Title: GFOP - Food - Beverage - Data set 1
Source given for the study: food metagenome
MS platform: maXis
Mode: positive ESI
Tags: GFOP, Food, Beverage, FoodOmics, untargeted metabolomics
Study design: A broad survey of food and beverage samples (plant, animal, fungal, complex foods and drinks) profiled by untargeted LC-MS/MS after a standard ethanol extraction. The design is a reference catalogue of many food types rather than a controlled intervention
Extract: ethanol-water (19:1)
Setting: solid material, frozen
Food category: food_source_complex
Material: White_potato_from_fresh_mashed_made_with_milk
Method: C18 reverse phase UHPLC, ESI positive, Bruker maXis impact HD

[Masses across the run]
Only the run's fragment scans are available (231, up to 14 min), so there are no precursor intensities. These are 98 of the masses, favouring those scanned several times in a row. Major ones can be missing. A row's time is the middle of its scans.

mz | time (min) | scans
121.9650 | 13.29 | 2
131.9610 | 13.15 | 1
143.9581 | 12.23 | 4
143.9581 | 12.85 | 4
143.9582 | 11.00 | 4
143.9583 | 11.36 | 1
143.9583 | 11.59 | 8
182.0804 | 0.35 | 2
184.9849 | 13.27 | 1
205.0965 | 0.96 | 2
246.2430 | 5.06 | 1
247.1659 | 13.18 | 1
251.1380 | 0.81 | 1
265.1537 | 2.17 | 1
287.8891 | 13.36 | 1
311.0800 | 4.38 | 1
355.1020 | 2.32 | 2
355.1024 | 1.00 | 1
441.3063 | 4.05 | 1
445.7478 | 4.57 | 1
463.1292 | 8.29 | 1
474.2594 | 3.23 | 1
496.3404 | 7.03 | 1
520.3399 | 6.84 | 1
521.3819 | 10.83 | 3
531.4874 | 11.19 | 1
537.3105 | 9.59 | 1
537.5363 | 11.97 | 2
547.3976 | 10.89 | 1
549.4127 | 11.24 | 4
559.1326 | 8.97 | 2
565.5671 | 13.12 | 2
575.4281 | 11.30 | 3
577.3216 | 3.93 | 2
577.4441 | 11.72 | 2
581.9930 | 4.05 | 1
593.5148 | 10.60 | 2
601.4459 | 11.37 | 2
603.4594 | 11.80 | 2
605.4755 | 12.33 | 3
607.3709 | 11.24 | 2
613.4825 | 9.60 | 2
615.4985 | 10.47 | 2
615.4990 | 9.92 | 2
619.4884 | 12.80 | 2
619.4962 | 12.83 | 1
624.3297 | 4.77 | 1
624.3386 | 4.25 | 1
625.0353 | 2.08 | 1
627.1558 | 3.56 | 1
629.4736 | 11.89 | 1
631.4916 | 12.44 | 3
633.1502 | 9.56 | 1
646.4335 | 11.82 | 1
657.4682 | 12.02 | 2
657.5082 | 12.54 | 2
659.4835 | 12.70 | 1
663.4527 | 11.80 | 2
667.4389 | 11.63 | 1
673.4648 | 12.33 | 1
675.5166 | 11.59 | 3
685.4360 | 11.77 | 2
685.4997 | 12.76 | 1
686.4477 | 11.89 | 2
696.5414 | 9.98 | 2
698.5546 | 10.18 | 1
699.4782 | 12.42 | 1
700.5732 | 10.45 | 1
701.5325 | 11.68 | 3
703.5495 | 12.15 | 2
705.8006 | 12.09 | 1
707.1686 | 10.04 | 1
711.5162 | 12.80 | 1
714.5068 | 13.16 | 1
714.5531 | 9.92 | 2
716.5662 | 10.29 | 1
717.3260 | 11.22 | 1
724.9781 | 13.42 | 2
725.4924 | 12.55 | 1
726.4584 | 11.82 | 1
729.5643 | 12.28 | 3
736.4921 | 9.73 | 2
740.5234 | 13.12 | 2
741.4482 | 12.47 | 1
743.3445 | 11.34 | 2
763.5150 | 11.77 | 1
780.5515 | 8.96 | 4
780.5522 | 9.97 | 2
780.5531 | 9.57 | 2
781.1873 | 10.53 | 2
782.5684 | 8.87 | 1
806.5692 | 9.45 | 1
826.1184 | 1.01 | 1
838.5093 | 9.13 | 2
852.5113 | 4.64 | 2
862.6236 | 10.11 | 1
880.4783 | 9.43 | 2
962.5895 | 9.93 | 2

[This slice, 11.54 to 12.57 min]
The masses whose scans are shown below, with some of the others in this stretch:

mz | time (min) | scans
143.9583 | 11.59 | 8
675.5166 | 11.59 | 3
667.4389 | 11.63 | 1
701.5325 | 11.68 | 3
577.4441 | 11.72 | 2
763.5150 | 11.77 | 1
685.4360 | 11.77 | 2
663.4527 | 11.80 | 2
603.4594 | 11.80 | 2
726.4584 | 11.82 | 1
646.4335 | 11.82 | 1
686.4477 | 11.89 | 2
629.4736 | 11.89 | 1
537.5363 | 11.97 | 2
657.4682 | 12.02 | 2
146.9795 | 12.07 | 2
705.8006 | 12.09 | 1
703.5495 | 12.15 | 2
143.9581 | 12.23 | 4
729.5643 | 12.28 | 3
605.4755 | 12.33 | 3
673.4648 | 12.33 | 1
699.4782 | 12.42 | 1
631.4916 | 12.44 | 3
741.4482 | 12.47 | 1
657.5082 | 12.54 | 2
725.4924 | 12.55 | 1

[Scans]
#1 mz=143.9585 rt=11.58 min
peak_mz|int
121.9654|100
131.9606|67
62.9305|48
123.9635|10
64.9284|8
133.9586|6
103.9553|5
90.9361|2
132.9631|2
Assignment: Reads as inorganic or metal-containing ion. (p = 0.80)

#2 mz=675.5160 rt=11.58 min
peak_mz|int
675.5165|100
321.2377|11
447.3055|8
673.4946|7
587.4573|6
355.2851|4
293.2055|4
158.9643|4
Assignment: Best ion formula, uncertain: C39H72NaO7+. (p = 0.66). Class: Glycerolipids.
Fragment ions: 293.2055 C16H30NaO3+; 321.2377 C18H34NaO3+; 355.2851 C21H39O4+; 447.3055 C25H44NaO5+; 587.4573 C35H64NaO5+ (C4H8O2 lost); 675.5165 C39H72NaO7+ precursor

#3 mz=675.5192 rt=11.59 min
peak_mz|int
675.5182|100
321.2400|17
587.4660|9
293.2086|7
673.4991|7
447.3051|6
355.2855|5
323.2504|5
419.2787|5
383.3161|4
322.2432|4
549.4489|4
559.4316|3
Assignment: Best ion formula, uncertain: C39H72NaO7+.
Fragment ions: 355.2855 C21H39O4+; 383.3161 C23H43O4+; 419.2787 C23H40NaO5+; 447.3051 C25H44NaO5+; 559.4316 C33H60NaO5+; 675.5182 C39H72NaO7+ precursor

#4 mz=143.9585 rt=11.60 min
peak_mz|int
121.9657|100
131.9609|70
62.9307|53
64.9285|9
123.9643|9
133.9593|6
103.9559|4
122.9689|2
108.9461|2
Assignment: Reads as inorganic or metal-containing ion. (p = 0.80)

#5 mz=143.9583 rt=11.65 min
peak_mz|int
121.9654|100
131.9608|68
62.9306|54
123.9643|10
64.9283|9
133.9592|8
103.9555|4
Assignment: Reads as inorganic or metal-containing ion. (p = 0.80)

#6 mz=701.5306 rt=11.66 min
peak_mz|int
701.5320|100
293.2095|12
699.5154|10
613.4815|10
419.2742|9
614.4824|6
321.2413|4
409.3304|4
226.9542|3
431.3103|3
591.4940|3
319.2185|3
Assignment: Best ion formula, uncertain: C41H74NaO7+.

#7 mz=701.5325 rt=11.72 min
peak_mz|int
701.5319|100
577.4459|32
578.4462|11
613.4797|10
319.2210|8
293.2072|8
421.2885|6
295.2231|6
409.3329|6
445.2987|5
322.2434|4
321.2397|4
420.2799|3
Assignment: Best ion formula, uncertain: C41H74NaO7+.
Fragment ions: 319.2210 C18H32NaO3+; 409.3329 C25H45O4+; 421.2885 C23H42NaO5+; 701.5319 C41H74NaO7+ precursor

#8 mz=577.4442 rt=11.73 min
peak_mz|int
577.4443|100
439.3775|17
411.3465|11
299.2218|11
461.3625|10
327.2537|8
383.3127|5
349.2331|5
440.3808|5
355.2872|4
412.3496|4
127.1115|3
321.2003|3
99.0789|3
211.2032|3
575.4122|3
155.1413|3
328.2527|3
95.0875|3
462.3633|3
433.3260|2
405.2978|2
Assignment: Best ion formula, uncertain: C33H62NaO6+.
Fragment ions: 99.0789 C6H11O+; 127.1115 C8H15O+; 155.1413 C10H19O+; 211.2032 C14H27O+; 299.2218 C17H31O4+; 321.2003 C17H30NaO4+; 327.2537 C19H35O4+; 349.2331 C19H34NaO4+; 405.2978 C23H42NaO4+; 433.3260 C25H46NaO4+; 461.3625 C27H50NaO4+; 577.4443 C33H62NaO6+ precursor

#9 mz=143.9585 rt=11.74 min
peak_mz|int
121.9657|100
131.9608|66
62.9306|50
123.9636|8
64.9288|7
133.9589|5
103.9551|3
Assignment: Reads as inorganic or metal-containing ion. (p = 0.80)

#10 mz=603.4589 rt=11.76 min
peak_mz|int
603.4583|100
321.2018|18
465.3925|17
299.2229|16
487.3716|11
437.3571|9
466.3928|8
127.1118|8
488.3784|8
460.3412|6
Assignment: Best ion formula, uncertain: C35H64NaO6+.
Fragment ions: 127.1118 C8H15O+; 299.2229 C17H31O4+; 487.3716 C29H52NaO4+; 603.4583 C35H64NaO6+ precursor

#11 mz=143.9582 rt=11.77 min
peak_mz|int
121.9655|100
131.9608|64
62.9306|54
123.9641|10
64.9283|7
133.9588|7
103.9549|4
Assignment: Reads as inorganic or metal-containing ion. (p = 0.80)

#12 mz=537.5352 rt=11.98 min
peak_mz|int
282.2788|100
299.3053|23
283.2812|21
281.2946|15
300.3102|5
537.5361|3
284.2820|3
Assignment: [M+H]+ of C34H68N2O2; a weak lead is N-[2-(hexadecanoylamino)ethyl]hexadecanamide, CCCCCCCCCCCCCCCC(=O)NCCNC(=O)CCCCCCCCCCCCCCC or something close to it. (p = 0.68).
Fragment ions: 281.2946 C18H37N2+; 282.2788 C18H36NO+; 299.3053 C18H39N2O+; 537.5361 C34H69N2O2+ precursor

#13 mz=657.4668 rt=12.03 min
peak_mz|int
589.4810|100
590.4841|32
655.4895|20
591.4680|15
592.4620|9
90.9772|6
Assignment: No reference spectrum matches. Formula candidates: C38H66NaO7+ 0.10.

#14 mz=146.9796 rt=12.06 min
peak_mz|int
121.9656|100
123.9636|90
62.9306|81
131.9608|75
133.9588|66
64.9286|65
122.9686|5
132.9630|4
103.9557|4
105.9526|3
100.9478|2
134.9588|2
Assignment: Reads as inorganic or metal-containing ion. (p = 0.80)

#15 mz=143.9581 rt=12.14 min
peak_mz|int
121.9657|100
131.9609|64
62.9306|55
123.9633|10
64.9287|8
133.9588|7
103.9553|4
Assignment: Reads as inorganic or metal-containing ion. (p = 0.80)

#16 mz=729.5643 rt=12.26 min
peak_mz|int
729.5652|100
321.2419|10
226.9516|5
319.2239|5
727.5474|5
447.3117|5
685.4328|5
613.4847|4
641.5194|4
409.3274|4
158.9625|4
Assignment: Best ion formula, uncertain: C43H78NaO7+.
Fragment ions: 447.3117 C27H43O5+; 613.4847 C37H66NaO5+; 729.5652 C43H78NaO7+ precursor

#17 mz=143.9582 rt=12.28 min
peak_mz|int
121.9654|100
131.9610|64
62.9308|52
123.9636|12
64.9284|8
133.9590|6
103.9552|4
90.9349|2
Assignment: Reads as inorganic or metal-containing ion. (p = 0.80)

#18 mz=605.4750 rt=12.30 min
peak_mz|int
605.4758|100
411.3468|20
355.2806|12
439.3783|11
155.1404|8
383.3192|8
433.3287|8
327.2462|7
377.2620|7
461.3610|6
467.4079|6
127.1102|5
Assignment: Likely formula C35H66O6 ([M+Na]+, ion C35H66NaO6+). (p = 0.96). Class: Glycerolipids.
Fragment ions: 127.1102 C8H15O+; 327.2462 C17H36NaO4+; 377.2620 C21H38NaO4+; 433.3287 C25H46NaO4+; 461.3610 C27H50NaO4+; 605.4758 C35H66NaO6+ precursor

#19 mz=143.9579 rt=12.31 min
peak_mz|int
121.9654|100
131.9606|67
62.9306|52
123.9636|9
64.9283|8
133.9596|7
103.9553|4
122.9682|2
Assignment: Reads as inorganic or metal-containing ion. (p = 0.80)

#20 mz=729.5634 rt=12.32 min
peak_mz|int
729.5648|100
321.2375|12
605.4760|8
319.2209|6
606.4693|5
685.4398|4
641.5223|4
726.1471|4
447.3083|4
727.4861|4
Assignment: Best ion formula, uncertain: C43H78NaO7+.
Fragment ions: 319.2209 C18H32NaO3+; 321.2375 C18H34NaO3+; 729.5648 C43H78NaO7+ precursor

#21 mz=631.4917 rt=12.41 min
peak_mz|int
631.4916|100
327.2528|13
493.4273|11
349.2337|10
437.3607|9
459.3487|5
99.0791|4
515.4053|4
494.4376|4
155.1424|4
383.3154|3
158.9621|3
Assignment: Best ion formula, uncertain: C37H68NaO6+.
Fragment ions: 99.0791 C6H11O+; 155.1424 C10H19O+; 493.4273 C31H57O4+; 515.4053 C31H56NaO4+; 631.4916 C37H68NaO6+ precursor

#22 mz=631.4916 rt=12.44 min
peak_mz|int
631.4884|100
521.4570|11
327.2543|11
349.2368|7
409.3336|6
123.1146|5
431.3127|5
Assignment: Best ion formula, uncertain: C37H68NaO6+.
Fragment ions: 327.2543 C19H35O4+; 409.3336 C25H45O4+; 431.3127 C25H44NaO4+; 631.4884 C37H68NaO6+ precursor

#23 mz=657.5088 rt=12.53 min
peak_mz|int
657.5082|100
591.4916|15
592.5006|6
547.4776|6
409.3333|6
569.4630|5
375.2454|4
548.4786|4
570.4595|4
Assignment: Likely formula C39H70O6 ([M+Na]+, ion C39H70NaO6+). (p = 0.88). Class: Glycerolipids. A better scan would help confirm this.
Fragment ions: 375.2454 C21H36NaO4+; 409.3333 C25H45O4+; 547.4776 C37H64NaO+; 657.5082 C39H70NaO6+ precursor

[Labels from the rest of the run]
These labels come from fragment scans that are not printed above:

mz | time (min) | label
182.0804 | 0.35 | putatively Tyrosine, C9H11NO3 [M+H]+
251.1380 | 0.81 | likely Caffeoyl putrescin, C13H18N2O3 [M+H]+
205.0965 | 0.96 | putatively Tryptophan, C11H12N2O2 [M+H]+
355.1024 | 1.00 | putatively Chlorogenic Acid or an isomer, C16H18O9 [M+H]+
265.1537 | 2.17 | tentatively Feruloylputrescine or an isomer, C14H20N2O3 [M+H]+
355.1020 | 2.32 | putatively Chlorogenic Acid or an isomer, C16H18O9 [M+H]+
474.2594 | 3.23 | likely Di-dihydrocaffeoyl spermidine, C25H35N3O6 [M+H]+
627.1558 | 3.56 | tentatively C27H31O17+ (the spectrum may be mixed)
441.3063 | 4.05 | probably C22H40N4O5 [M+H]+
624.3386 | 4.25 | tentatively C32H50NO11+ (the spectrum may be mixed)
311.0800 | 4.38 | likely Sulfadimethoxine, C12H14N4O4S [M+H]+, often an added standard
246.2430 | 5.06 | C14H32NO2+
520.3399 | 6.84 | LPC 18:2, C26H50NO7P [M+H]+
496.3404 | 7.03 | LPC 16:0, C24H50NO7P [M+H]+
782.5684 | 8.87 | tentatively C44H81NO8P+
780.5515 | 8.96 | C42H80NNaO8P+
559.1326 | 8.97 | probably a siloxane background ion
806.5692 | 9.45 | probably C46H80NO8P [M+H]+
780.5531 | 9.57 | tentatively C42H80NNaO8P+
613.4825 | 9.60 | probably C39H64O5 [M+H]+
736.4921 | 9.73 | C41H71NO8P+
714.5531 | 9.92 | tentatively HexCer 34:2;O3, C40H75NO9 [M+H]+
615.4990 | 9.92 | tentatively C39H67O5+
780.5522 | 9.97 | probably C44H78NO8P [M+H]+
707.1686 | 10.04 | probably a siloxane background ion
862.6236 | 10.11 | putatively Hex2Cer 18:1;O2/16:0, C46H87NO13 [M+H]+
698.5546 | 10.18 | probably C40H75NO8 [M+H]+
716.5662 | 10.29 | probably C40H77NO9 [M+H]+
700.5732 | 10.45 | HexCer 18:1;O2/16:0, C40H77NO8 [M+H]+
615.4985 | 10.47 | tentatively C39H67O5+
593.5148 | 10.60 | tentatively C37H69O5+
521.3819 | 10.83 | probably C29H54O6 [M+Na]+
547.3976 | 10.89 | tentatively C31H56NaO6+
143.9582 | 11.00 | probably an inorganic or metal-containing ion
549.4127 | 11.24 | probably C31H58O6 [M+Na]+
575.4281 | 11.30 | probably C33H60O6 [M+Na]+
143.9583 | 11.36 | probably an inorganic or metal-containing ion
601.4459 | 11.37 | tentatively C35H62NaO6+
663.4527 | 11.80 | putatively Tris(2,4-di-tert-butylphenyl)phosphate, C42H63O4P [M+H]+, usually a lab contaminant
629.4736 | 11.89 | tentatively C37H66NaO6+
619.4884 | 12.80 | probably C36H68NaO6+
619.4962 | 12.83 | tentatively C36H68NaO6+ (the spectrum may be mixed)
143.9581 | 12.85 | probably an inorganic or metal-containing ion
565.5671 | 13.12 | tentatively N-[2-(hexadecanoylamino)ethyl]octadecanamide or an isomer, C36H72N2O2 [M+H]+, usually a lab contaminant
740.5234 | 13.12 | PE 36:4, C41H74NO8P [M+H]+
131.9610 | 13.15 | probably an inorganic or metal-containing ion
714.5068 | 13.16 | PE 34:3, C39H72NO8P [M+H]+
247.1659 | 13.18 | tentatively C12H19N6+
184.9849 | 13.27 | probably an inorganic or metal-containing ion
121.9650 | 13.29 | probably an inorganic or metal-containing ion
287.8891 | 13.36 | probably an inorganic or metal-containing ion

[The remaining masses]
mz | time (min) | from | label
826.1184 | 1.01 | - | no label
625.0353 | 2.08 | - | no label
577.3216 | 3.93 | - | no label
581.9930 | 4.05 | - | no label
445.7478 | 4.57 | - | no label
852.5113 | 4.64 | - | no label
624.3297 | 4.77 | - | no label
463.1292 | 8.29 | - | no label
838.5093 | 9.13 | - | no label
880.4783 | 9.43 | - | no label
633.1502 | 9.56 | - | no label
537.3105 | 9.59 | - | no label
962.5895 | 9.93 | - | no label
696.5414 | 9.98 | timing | probably [M+H-H2O]+ of the molecule that gives 714.5531 (tentatively HexCer 34:2;O3)
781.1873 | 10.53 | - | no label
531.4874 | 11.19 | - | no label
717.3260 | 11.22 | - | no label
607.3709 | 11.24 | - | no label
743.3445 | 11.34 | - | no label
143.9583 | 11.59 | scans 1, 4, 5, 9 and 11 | probably an inorganic or metal-containing ion
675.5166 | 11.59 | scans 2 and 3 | tentatively C39H72NaO7+
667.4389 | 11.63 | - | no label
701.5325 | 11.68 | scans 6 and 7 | tentatively C41H74NaO7+
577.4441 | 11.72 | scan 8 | tentatively C33H62NaO6+
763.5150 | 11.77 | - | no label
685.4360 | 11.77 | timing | probably [M+Na]+ of the molecule that gives 663.4527 (putatively Tris(2,4-di-tert-butylphenyl)phosphate), usually a lab contaminant
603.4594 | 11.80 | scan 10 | tentatively C35H64NaO6+
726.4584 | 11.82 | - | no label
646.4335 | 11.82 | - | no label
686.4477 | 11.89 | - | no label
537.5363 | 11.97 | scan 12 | tentatively N-[2-(hexadecanoylamino)ethyl]hexadecanamide or an isomer, C34H68N2O2 [M+H]+, usually a lab contaminant
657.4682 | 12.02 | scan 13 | no label
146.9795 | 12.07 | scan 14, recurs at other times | probably an inorganic or metal-containing ion (perhaps background, or a peak's tail)
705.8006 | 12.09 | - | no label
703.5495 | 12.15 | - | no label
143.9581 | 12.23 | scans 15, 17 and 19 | probably an inorganic or metal-containing ion
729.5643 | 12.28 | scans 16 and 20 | tentatively C43H78NaO7+
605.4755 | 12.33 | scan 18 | probably C35H66O6 [M+Na]+
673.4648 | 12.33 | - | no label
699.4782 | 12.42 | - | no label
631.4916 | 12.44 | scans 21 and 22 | tentatively C37H68NaO6+
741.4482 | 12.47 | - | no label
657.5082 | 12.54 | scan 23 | probably C39H70O6 [M+Na]+
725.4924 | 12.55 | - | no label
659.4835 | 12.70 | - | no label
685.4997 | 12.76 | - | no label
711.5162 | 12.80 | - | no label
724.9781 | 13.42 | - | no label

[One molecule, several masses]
- At 9.92 min, 2 masses probably come from one molecule, tentatively HexCer 34:2;O3 (C40H75NO9): 714.5531 [M+H]+ and 696.5414 [M+H-H2O]+.
- At 11.80 min, 2 masses probably come from one molecule, putatively Tris(2,4-di-tert-butylphenyl)phosphate (C42H63O4P), usually a lab contaminant: 663.4527 [M+H]+ and 685.4360 [M+Na]+.